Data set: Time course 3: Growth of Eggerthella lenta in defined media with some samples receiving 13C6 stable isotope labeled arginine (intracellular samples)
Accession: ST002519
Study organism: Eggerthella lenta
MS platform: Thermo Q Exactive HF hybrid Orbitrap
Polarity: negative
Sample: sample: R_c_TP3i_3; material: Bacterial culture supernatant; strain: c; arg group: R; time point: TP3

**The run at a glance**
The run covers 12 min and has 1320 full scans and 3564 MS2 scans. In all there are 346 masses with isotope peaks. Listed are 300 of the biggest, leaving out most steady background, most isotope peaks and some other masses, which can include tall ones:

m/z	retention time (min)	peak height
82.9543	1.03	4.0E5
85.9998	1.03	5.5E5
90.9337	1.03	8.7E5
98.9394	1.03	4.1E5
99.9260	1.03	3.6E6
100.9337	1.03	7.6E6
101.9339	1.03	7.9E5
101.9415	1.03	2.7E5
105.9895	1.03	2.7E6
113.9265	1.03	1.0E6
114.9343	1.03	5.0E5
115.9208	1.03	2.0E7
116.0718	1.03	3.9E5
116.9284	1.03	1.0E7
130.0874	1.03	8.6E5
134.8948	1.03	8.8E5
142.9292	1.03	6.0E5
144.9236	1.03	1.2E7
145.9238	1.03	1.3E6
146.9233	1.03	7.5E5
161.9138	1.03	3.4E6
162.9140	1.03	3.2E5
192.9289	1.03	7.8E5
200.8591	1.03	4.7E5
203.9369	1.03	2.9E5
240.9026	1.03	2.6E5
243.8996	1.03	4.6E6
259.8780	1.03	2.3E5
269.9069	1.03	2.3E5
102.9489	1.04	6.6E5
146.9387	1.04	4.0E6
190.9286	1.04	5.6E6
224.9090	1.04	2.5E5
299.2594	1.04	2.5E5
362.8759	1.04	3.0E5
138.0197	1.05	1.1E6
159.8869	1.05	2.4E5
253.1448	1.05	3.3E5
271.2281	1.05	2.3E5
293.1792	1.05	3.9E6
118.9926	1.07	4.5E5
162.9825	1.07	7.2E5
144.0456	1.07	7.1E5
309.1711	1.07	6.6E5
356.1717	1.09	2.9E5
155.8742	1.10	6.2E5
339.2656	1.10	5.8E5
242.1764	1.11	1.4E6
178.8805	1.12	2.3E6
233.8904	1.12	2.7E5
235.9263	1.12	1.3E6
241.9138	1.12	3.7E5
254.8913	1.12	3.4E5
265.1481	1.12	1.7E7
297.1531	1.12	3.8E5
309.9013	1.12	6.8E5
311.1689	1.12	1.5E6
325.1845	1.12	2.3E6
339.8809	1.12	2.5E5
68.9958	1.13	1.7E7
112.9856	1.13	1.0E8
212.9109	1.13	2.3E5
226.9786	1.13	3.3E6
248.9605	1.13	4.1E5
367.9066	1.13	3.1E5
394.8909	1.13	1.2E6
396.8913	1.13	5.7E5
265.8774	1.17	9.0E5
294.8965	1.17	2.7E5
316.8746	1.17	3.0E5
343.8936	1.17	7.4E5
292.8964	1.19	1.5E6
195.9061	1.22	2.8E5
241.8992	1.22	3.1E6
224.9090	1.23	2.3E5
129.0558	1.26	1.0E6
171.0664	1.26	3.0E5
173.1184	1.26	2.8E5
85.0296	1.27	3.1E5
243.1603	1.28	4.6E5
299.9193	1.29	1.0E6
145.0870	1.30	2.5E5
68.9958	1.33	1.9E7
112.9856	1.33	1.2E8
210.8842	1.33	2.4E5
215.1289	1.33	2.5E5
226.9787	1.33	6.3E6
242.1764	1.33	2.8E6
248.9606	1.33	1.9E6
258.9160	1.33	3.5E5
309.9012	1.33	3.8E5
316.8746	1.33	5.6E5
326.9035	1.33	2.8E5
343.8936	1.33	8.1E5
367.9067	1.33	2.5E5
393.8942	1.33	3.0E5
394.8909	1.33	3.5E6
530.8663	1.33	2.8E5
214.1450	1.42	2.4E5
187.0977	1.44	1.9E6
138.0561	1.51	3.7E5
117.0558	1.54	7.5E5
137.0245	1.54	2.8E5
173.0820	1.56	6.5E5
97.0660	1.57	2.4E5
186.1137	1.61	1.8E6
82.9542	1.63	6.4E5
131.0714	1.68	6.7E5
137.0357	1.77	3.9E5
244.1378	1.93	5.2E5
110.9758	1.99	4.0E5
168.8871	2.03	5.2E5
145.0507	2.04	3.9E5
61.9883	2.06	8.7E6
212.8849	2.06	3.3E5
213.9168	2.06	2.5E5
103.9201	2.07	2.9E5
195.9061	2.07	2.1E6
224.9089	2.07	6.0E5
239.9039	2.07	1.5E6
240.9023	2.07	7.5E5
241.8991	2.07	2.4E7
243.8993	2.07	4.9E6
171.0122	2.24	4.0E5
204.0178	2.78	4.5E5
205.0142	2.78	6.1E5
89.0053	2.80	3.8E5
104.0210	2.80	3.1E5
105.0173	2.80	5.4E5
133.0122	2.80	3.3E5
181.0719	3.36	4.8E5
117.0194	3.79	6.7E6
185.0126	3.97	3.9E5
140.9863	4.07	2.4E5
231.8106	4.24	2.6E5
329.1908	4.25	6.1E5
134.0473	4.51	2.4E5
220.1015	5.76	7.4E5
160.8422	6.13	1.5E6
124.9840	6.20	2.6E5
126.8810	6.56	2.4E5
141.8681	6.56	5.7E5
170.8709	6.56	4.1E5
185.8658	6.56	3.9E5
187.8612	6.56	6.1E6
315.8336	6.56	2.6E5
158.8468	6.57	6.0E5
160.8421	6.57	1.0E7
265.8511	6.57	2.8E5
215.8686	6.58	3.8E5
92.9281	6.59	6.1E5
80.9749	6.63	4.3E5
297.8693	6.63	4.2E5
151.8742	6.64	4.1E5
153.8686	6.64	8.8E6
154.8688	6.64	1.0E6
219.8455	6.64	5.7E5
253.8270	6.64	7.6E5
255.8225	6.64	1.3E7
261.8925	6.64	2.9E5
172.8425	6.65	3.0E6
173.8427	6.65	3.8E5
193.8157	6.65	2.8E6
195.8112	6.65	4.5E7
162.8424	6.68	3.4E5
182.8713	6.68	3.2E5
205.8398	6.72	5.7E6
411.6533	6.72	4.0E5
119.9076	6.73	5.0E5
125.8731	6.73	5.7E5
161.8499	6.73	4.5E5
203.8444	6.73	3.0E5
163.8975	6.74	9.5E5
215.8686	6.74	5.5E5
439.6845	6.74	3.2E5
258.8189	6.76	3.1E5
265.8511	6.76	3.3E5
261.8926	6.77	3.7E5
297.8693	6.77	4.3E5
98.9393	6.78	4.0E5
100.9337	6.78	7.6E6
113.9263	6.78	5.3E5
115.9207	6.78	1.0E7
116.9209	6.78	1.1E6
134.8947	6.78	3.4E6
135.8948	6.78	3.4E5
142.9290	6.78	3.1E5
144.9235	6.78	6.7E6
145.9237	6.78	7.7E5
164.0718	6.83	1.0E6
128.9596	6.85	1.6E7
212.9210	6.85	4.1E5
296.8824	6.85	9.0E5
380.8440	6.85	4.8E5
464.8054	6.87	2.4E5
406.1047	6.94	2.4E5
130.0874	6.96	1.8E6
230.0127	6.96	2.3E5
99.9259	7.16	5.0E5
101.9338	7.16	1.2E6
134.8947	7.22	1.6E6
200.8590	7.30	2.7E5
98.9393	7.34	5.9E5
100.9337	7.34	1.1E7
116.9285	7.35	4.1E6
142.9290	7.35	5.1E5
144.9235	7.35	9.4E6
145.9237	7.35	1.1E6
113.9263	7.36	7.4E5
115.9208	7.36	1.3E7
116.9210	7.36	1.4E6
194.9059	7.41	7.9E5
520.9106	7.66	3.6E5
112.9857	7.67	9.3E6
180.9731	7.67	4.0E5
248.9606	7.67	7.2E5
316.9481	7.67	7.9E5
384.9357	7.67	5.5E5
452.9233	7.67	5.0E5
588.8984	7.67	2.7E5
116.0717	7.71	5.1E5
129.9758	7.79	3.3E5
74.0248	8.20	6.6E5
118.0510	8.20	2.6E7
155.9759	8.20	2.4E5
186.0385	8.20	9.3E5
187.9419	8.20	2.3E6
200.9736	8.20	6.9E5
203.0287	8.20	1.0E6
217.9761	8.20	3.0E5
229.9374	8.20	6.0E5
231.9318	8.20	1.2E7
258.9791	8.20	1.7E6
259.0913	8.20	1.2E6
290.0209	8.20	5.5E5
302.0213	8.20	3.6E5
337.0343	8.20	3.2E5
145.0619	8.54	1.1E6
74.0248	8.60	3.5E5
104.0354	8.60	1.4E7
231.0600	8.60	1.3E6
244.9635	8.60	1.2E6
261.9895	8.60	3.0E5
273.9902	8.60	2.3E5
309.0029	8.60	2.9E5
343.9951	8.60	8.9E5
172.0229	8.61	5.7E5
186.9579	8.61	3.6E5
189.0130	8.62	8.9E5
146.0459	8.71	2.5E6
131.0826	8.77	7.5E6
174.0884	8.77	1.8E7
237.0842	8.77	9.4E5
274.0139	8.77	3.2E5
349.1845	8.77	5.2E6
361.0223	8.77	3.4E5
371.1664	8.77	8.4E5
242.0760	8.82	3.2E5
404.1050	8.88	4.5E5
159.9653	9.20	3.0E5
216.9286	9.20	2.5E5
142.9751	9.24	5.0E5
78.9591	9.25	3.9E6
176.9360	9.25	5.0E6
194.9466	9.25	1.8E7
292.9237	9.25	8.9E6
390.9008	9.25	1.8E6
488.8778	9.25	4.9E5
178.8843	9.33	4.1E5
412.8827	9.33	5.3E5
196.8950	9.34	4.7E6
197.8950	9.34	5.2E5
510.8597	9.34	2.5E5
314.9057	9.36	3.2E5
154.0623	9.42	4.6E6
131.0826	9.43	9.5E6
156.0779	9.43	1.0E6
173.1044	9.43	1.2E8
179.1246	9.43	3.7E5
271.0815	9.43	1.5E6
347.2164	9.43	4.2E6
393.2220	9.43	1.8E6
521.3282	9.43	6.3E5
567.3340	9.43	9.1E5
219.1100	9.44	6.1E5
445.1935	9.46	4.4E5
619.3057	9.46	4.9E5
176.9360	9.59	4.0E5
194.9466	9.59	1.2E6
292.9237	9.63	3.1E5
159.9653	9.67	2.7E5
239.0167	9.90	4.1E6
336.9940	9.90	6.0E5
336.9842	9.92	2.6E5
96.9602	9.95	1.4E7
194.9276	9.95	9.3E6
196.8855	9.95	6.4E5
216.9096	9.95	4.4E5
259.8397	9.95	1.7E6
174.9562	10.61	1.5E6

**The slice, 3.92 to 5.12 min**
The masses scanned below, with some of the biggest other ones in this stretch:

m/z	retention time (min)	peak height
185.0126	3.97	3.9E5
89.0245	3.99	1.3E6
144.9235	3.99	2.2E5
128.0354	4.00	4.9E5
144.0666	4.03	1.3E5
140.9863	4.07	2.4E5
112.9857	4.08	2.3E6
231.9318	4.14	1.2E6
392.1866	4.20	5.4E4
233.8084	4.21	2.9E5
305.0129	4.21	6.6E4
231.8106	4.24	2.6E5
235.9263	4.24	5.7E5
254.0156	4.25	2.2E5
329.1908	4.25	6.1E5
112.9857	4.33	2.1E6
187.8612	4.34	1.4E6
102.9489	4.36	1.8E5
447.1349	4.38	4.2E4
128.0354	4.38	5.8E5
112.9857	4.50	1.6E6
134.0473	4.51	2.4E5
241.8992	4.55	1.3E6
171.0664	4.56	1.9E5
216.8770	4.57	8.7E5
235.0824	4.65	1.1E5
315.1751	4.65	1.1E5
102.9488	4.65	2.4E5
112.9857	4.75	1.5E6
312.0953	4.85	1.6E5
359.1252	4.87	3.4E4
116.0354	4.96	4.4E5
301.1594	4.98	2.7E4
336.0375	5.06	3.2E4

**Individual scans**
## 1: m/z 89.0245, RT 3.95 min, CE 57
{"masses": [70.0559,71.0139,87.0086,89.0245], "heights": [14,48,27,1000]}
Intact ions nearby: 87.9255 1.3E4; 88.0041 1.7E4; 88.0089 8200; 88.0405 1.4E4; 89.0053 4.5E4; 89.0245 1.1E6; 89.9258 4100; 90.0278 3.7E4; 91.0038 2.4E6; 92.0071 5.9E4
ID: Best ion formula, uncertain: C3H5O3-.
Peaks: 71.0139 C3H3O2- (loss of H2O) | 89.0245 precursor
Structure candidates for C3H6O3 [M-H]-, most likely first: Lactic acid, CC(O)C(=O)O (16%) | Dihydroxyacetone, O=C(CO)CO (9%) | not listed (75%)

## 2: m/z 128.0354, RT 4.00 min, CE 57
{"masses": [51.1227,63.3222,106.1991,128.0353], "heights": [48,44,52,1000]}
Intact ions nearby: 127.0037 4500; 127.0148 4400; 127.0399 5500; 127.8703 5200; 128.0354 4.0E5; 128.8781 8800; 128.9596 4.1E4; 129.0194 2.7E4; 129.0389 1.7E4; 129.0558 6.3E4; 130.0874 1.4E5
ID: Best ion formula, uncertain: C5H6NO3-. A better scan would help confirm this.

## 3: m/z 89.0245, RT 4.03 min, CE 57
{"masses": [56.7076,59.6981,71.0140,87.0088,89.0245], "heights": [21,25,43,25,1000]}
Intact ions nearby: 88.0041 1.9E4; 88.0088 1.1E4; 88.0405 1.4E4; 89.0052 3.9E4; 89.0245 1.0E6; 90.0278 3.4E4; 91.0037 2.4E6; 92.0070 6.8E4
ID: Ion formula C3H5O3-; adduct and structure open. A better scan would help confirm this.

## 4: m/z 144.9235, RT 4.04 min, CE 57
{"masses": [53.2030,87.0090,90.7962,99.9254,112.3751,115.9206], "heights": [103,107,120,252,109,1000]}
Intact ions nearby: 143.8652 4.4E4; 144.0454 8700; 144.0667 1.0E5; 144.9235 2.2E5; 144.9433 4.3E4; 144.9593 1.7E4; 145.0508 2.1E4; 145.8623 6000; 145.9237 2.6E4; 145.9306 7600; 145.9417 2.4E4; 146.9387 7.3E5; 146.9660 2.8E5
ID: Reads as inorganic or metal-containing ion. A better scan would help confirm this.

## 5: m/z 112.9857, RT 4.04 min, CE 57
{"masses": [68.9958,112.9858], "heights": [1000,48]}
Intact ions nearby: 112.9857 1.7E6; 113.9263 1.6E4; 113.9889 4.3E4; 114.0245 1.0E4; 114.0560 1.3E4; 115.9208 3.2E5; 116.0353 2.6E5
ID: [M-H]- of C2HF3O2; best candidate, uncertain: Trifluoroacetic acid, O=C(O)C(F)(F)F. Class: Carboxylic acids and derivatives. A better scan would help confirm this.
Peaks: 68.9958 CF3- (loss of CO2) | 112.9858 precursor
Structure candidates for C2HF3O2 [M-H]-, most likely first: Trifluoroacetic acid, O=C(O)C(F)(F)F (55%) | 2,2-difluoro-2-hydroxyacetyl fluoride, O=C(F)C(O)(F)F (6%) | difluoromethyl carbonofluoridate, O=C(F)OC(F)F (3%) | not listed (36%)

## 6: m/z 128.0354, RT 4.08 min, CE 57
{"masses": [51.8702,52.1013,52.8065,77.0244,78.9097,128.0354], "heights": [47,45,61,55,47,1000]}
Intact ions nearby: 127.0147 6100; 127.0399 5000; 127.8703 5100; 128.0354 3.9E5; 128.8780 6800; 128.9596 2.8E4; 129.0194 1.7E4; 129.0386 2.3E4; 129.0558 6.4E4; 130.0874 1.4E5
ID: Ion formula C5H6NO3-; adduct and structure open. A better scan would help confirm this.

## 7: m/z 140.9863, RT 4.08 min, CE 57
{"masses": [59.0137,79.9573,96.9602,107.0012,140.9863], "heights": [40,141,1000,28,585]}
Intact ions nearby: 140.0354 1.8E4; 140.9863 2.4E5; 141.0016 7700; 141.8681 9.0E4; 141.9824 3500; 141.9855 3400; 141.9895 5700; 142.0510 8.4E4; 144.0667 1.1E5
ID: [M-H]- of C2H6O5S, probably 2-hydroxyethyl hydrogen sulfate, O=S(=O)(O)OCCO.
Peaks: 96.9602 HO4S- hydrogen sulfate | 140.9863 precursor
Structure candidates for C2H6O5S [M-H]-, most likely first: 2-hydroxyethyl hydrogen sulfate, O=S(=O)(O)OCCO (79%) | not listed (21%)

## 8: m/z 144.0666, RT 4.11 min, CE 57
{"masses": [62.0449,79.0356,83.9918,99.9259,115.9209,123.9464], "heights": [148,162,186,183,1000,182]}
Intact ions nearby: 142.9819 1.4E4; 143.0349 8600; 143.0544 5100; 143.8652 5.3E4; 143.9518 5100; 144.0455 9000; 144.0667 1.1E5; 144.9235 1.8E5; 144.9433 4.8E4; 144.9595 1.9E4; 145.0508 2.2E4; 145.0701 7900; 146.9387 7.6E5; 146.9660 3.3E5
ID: Best ion formula, uncertain: C6H10NO3-. Some main peaks are unassigned, so the spectrum may be mixed.

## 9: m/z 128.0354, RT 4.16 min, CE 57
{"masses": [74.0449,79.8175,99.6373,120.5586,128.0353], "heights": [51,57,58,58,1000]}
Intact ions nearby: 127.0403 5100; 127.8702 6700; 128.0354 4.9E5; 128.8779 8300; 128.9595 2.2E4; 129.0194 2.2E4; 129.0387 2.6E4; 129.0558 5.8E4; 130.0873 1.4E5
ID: Ion formula C5H6NO3-; adduct and structure open. A better scan would help confirm this.

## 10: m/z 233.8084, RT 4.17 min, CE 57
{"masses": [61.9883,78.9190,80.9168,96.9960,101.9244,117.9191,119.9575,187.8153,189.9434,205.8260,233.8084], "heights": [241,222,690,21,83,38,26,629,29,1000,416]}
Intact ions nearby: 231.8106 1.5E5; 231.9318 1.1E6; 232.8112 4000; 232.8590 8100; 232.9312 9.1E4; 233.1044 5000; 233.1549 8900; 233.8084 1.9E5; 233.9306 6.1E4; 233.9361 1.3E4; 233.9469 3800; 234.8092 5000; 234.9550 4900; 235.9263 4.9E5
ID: Reads as inorganic or metal-containing ion.

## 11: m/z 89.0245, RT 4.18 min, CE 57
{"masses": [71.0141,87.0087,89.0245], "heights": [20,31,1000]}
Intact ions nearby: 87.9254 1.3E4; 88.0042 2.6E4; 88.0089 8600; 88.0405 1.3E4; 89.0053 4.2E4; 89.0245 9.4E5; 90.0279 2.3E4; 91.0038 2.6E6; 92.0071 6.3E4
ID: Ion formula C3H5O3-; adduct and structure open. A better scan would help confirm this.

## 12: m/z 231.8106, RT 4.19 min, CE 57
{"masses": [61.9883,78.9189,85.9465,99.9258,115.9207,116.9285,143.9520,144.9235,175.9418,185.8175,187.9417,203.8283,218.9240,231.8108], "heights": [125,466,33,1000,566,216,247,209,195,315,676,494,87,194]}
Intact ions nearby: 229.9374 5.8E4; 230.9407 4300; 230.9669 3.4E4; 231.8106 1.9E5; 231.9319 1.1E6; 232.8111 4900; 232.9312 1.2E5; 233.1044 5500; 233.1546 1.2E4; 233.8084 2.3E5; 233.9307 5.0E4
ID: Reads as inorganic or metal-containing ion. The spectrum may be mixed.

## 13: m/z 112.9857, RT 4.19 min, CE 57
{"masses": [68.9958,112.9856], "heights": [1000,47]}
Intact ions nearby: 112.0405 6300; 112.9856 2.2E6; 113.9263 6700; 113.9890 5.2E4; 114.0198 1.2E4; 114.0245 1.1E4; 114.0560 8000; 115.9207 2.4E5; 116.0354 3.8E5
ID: [M-H]- of C2HF3O2; best candidate, uncertain: Trifluoroacetic acid, O=C(O)C(F)(F)F. Class: Carboxylic acids and derivatives. A better scan would help confirm this.
Peaks: 68.9958 CF3- (loss of CO2) | 112.9856 precursor
Structure candidates for C2HF3O2 [M-H]-, most likely first: Trifluoroacetic acid, O=C(O)C(F)(F)F (64%) | 2,2-difluoro-2-hydroxyacetyl fluoride, O=C(F)C(O)(F)F (3%) | not listed (33%)

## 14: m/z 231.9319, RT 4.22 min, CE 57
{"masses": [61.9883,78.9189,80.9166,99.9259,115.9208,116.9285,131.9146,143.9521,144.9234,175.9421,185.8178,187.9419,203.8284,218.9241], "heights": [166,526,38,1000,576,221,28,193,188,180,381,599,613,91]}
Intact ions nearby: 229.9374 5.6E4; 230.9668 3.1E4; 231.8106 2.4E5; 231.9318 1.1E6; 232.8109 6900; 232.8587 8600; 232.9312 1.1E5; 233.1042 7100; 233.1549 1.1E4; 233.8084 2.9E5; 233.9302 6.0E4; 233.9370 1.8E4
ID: Reads as inorganic or metal-containing ion.

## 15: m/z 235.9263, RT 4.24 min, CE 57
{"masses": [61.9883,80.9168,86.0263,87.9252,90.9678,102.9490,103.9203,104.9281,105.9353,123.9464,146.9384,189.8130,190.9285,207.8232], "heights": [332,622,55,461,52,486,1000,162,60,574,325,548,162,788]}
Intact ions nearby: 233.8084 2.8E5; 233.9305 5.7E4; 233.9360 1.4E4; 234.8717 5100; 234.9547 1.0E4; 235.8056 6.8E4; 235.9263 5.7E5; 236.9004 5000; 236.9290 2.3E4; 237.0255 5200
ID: Reads as inorganic or metal-containing ion.

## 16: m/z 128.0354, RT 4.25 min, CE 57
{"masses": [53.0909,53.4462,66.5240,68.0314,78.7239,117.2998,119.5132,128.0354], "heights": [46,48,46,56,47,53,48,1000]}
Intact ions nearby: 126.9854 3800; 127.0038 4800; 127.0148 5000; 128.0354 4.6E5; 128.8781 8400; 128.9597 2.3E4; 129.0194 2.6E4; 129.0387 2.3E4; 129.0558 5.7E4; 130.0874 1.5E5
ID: Best ion formula, uncertain: C5H6NO3-. A better scan would help confirm this.

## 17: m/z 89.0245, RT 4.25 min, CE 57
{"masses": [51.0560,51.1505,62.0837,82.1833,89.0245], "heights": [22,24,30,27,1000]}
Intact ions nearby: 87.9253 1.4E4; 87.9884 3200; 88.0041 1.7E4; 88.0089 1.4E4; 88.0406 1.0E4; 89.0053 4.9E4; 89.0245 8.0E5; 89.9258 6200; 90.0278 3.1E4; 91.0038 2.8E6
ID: Ion formula C3H5O3-; adduct and structure open. A better scan would help confirm this.

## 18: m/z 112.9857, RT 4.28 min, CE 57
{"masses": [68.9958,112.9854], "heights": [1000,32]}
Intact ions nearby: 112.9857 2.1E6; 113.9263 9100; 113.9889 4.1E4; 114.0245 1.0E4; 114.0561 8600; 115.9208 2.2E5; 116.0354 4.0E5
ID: [M-H]- of C2HF3O2, probably Trifluoroacetic acid, O=C(O)C(F)(F)F. A better scan would help confirm this.
Peaks: 68.9958 CF3- (loss of CO2) | 112.9854 precursor
Structure candidates for C2HF3O2 [M-H]-, most likely first: Trifluoroacetic acid, O=C(O)C(F)(F)F (76%) | not listed (24%)

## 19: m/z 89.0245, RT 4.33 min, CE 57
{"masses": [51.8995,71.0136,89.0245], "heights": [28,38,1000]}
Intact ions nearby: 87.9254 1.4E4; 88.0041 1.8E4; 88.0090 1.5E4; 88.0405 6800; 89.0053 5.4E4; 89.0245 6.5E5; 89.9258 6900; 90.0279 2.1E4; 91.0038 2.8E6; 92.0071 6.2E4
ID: Likely formula C3H6O3 ([M-H]-, ion C3H5O3-). A better scan would help confirm this.
Peaks: 71.0136 C3H3O2- (loss of H2O) | 89.0245 precursor
Structure candidates for C3H6O3 [M-H]-, most likely first: Dihydroxyacetone, O=C(CO)CO (14%) | Lactic acid, CC(O)C(=O)O (8%) | not listed (78%)

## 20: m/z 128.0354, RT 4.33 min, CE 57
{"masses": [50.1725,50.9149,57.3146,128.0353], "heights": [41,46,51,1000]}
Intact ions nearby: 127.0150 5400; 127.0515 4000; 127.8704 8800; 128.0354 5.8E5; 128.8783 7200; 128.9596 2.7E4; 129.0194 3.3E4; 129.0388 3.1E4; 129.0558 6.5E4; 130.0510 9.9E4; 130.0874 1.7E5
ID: Ion formula C5H6NO3-; adduct and structure open. A better scan would help confirm this.

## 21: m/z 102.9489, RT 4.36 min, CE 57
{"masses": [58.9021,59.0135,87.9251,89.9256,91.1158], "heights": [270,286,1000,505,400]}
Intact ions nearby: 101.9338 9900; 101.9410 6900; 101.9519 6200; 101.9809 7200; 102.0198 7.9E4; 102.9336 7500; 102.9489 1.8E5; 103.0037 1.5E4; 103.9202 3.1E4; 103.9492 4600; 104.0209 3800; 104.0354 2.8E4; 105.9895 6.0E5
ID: Reads as inorganic or metal-containing ion.

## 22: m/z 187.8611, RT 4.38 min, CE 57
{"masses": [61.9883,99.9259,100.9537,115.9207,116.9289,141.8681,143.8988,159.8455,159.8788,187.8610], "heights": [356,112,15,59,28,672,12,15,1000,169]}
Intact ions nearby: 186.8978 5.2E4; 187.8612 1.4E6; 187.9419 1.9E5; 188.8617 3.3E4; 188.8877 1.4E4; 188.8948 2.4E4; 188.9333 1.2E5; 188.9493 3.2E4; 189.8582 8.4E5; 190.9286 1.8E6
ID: Reads as inorganic or metal-containing ion.

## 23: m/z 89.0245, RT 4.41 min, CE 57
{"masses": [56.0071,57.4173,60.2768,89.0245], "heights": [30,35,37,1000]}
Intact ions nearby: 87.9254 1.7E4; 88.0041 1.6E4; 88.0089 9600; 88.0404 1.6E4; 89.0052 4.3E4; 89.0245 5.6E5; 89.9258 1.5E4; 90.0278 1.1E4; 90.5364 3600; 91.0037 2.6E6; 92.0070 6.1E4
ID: Ion formula C3H5O3-; adduct and structure open. A better scan would help confirm this.

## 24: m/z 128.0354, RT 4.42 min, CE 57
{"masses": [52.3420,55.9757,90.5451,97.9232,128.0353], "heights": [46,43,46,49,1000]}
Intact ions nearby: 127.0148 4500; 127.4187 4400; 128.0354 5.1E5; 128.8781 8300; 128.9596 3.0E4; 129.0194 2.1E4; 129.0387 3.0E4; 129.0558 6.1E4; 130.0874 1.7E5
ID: Ion formula C5H6NO3-; adduct and structure open. A better scan would help confirm this.

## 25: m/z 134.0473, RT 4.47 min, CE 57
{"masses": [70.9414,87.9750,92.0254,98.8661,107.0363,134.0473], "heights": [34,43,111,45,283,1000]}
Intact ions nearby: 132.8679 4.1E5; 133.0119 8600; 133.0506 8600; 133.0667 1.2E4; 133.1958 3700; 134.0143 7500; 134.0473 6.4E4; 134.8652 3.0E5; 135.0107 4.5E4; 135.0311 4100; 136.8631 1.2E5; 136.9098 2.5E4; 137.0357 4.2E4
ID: Ion formula C5H4N5-; adduct and structure open.
Peaks: 92.0254 C4H2N3- (loss of CH2N2) | 107.0363 C4H3N4- (loss of HCN) | 134.0473 precursor

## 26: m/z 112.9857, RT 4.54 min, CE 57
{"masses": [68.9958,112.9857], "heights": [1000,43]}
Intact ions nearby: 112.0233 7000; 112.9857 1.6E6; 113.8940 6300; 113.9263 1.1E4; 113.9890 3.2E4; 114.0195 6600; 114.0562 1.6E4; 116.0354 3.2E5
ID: [M-H]- of C2HF3O2, probably Trifluoroacetic acid, O=C(O)C(F)(F)F. A better scan would help confirm this.
Peaks: 68.9958 CF3- (loss of CO2) | 112.9857 precursor
Structure candidates for C2HF3O2 [M-H]-, most likely first: Trifluoroacetic acid, O=C(O)C(F)(F)F (76%) | not listed (24%)

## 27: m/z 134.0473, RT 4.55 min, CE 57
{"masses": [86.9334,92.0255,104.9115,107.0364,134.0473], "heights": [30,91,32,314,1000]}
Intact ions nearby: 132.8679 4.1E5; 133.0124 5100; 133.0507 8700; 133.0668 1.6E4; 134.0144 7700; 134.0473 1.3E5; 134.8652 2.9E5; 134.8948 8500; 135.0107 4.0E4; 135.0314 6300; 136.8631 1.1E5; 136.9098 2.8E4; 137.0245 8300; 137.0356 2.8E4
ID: [M-H]- of C5H5N5; best candidate, uncertain: Adenine, Nc1nc[nH]c2ncnc1-2.
Peaks: 92.0255 C4H2N3- (loss of CH2N2) | 107.0364 C4H3N4- (loss of HCN) | 134.0473 precursor
Structure candidates for C5H5N5 [M-H]-, most likely first: Adenine, Nc1nc[nH]c2ncnc1-2 (60%) | 1H-Pyrazolo[3,4-d]pyrimidin-4-amine, Nc1ncnc2[nH]ncc12 (4%) | not listed (36%)

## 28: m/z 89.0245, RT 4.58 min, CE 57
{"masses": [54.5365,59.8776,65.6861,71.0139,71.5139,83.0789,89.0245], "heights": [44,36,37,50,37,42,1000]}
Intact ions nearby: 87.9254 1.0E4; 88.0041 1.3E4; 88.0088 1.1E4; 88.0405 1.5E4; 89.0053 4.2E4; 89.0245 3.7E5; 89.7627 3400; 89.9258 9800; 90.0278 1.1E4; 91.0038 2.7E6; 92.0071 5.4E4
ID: Ion formula C3H5O3-; adduct and structure open. A better scan would help confirm this.

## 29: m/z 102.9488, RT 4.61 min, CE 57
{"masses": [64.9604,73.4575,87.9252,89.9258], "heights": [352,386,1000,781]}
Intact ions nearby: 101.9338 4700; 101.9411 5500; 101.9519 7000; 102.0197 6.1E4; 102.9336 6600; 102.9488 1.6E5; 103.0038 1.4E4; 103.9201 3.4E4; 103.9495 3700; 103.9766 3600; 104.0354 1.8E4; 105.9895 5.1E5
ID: Reads as inorganic or metal-containing ion. A better scan would help confirm this.

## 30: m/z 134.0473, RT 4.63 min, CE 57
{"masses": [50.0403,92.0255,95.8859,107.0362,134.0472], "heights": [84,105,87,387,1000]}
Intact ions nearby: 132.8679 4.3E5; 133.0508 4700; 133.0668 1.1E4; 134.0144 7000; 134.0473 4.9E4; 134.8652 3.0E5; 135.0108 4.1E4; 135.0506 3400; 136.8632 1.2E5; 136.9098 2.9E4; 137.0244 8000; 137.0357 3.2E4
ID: Ion formula C5H4N5-; adduct and structure open.
Peaks: 92.0255 C4H2N3- (loss of CH2N2) | 107.0362 C4H3N4- (loss of HCN) | 134.0472 precursor

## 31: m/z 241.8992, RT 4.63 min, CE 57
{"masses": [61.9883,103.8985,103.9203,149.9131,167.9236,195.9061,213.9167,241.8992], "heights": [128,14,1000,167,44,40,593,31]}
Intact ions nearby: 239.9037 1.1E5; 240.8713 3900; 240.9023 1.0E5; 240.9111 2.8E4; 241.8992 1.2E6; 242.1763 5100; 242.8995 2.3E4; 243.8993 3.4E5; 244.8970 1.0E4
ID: Reads as inorganic or metal-containing ion.

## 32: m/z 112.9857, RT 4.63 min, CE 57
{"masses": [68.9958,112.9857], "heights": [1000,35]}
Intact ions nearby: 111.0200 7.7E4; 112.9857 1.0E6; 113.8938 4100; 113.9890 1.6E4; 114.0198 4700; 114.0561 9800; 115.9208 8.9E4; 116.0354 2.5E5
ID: [M-H]- of C2HF3O2, probably Trifluoroacetic acid, O=C(O)C(F)(F)F. A better scan would help confirm this.
Peaks: 68.9958 CF3- (loss of CO2) | 112.9857 precursor
Structure candidates for C2HF3O2 [M-H]-, most likely first: Trifluoroacetic acid, O=C(O)C(F)(F)F (76%) | not listed (24%)

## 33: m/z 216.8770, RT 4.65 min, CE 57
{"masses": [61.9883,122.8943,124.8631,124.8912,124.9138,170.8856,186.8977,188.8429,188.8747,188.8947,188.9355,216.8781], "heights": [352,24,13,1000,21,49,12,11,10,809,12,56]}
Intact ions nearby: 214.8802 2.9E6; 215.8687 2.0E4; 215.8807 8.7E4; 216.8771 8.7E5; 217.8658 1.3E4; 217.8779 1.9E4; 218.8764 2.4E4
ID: Reads as inorganic or metal-containing ion.

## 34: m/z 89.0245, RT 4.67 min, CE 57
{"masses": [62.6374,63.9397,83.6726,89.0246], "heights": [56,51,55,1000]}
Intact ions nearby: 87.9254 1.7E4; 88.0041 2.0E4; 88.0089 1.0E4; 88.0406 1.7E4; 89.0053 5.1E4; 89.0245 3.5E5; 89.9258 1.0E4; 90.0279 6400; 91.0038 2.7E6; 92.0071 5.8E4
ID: Ion formula C3H5O3-; adduct and structure open. A better scan would help confirm this.

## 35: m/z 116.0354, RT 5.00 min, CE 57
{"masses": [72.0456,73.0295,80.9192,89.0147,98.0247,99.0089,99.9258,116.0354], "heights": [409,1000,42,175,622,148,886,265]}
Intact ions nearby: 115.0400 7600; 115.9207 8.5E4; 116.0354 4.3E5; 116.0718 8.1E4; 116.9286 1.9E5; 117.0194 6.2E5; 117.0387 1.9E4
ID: Ion formula C4H6NO3-; adduct and structure open.
Peaks: 72.0456 C3H6NO- (loss of CO2) | 73.0295 C3H5O2- (loss of HNCO) | 98.0247 C4H4NO2- (loss of H2O) | 99.0089 C4H3O3- (loss of NH3) | 116.0354 precursor

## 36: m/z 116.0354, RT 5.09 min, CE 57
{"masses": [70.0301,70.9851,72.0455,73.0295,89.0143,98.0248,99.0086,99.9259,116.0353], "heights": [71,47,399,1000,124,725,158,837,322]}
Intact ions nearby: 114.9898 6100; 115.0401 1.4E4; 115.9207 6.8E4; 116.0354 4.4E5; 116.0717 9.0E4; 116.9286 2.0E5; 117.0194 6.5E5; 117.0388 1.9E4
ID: Ion formula C4H6NO3-; adduct and structure open.
Peaks: 70.0301 C3H4NO- (loss of CH2O2) | 72.0455 C3H6NO- (loss of CO2) | 73.0295 C3H5O2- (loss of HNCO) | 98.0248 C4H4NO2- (loss of H2O) | 99.0086 C4H3O3- (loss of NH3) | 116.0353 precursor

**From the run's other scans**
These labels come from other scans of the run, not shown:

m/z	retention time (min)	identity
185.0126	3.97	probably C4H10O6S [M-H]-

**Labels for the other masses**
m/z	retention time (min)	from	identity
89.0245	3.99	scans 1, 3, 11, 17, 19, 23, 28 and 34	probably C3H6O3 [M-H]-
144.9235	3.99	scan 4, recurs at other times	probably an inorganic or metal-containing ion (perhaps background, or a peak's tail)
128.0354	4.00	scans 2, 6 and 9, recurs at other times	tentatively C5H6NO3- (perhaps background, or a peak's tail)
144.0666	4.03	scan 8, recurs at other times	tentatively C6H10NO3- (the spectrum may be mixed) (perhaps background, or a peak's tail)
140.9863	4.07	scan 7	likely 2-hydroxyethyl hydrogen sulfate, C2H6O5S [M-H]-, usually a lab contaminant
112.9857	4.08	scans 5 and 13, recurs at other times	tentatively Trifluoroacetic acid, C2HF3O2 [M-H]-, usually a lab contaminant (perhaps background, or a peak's tail)
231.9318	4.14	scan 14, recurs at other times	probably an inorganic or metal-containing ion (perhaps background, or a peak's tail)
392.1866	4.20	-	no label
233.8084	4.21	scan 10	probably an inorganic or metal-containing ion
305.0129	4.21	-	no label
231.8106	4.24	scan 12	probably an inorganic or metal-containing ion
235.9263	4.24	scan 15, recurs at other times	probably an inorganic or metal-containing ion (perhaps background, or a peak's tail)
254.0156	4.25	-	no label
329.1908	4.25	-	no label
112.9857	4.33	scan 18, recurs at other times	likely Trifluoroacetic acid, C2HF3O2 [M-H]-, usually a lab contaminant (perhaps background, or a peak's tail)
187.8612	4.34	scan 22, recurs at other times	probably an inorganic or metal-containing ion (perhaps background, or a peak's tail)
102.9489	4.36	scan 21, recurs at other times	probably an inorganic or metal-containing ion (perhaps background, or a peak's tail)
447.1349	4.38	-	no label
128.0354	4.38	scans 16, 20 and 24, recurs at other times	tentatively C5H6NO3- (perhaps background, or a peak's tail)
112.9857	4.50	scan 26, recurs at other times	likely Trifluoroacetic acid, C2HF3O2 [M-H]-, usually a lab contaminant (perhaps background, or a peak's tail)
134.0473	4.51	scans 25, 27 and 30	tentatively Adenine, C5H5N5 [M-H]-
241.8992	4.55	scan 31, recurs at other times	probably an inorganic or metal-containing ion (perhaps background, or a peak's tail)
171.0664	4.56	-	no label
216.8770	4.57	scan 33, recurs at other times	probably an inorganic or metal-containing ion (perhaps background, or a peak's tail)
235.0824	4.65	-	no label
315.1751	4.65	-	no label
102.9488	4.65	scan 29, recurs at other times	probably an inorganic or metal-containing ion (perhaps background, or a peak's tail)
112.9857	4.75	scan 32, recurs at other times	likely Trifluoroacetic acid, C2HF3O2 [M-H]-, usually a lab contaminant (perhaps background, or a peak's tail)
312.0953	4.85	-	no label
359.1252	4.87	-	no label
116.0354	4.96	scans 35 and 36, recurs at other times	C4H6NO3- (perhaps background, or a peak's tail)
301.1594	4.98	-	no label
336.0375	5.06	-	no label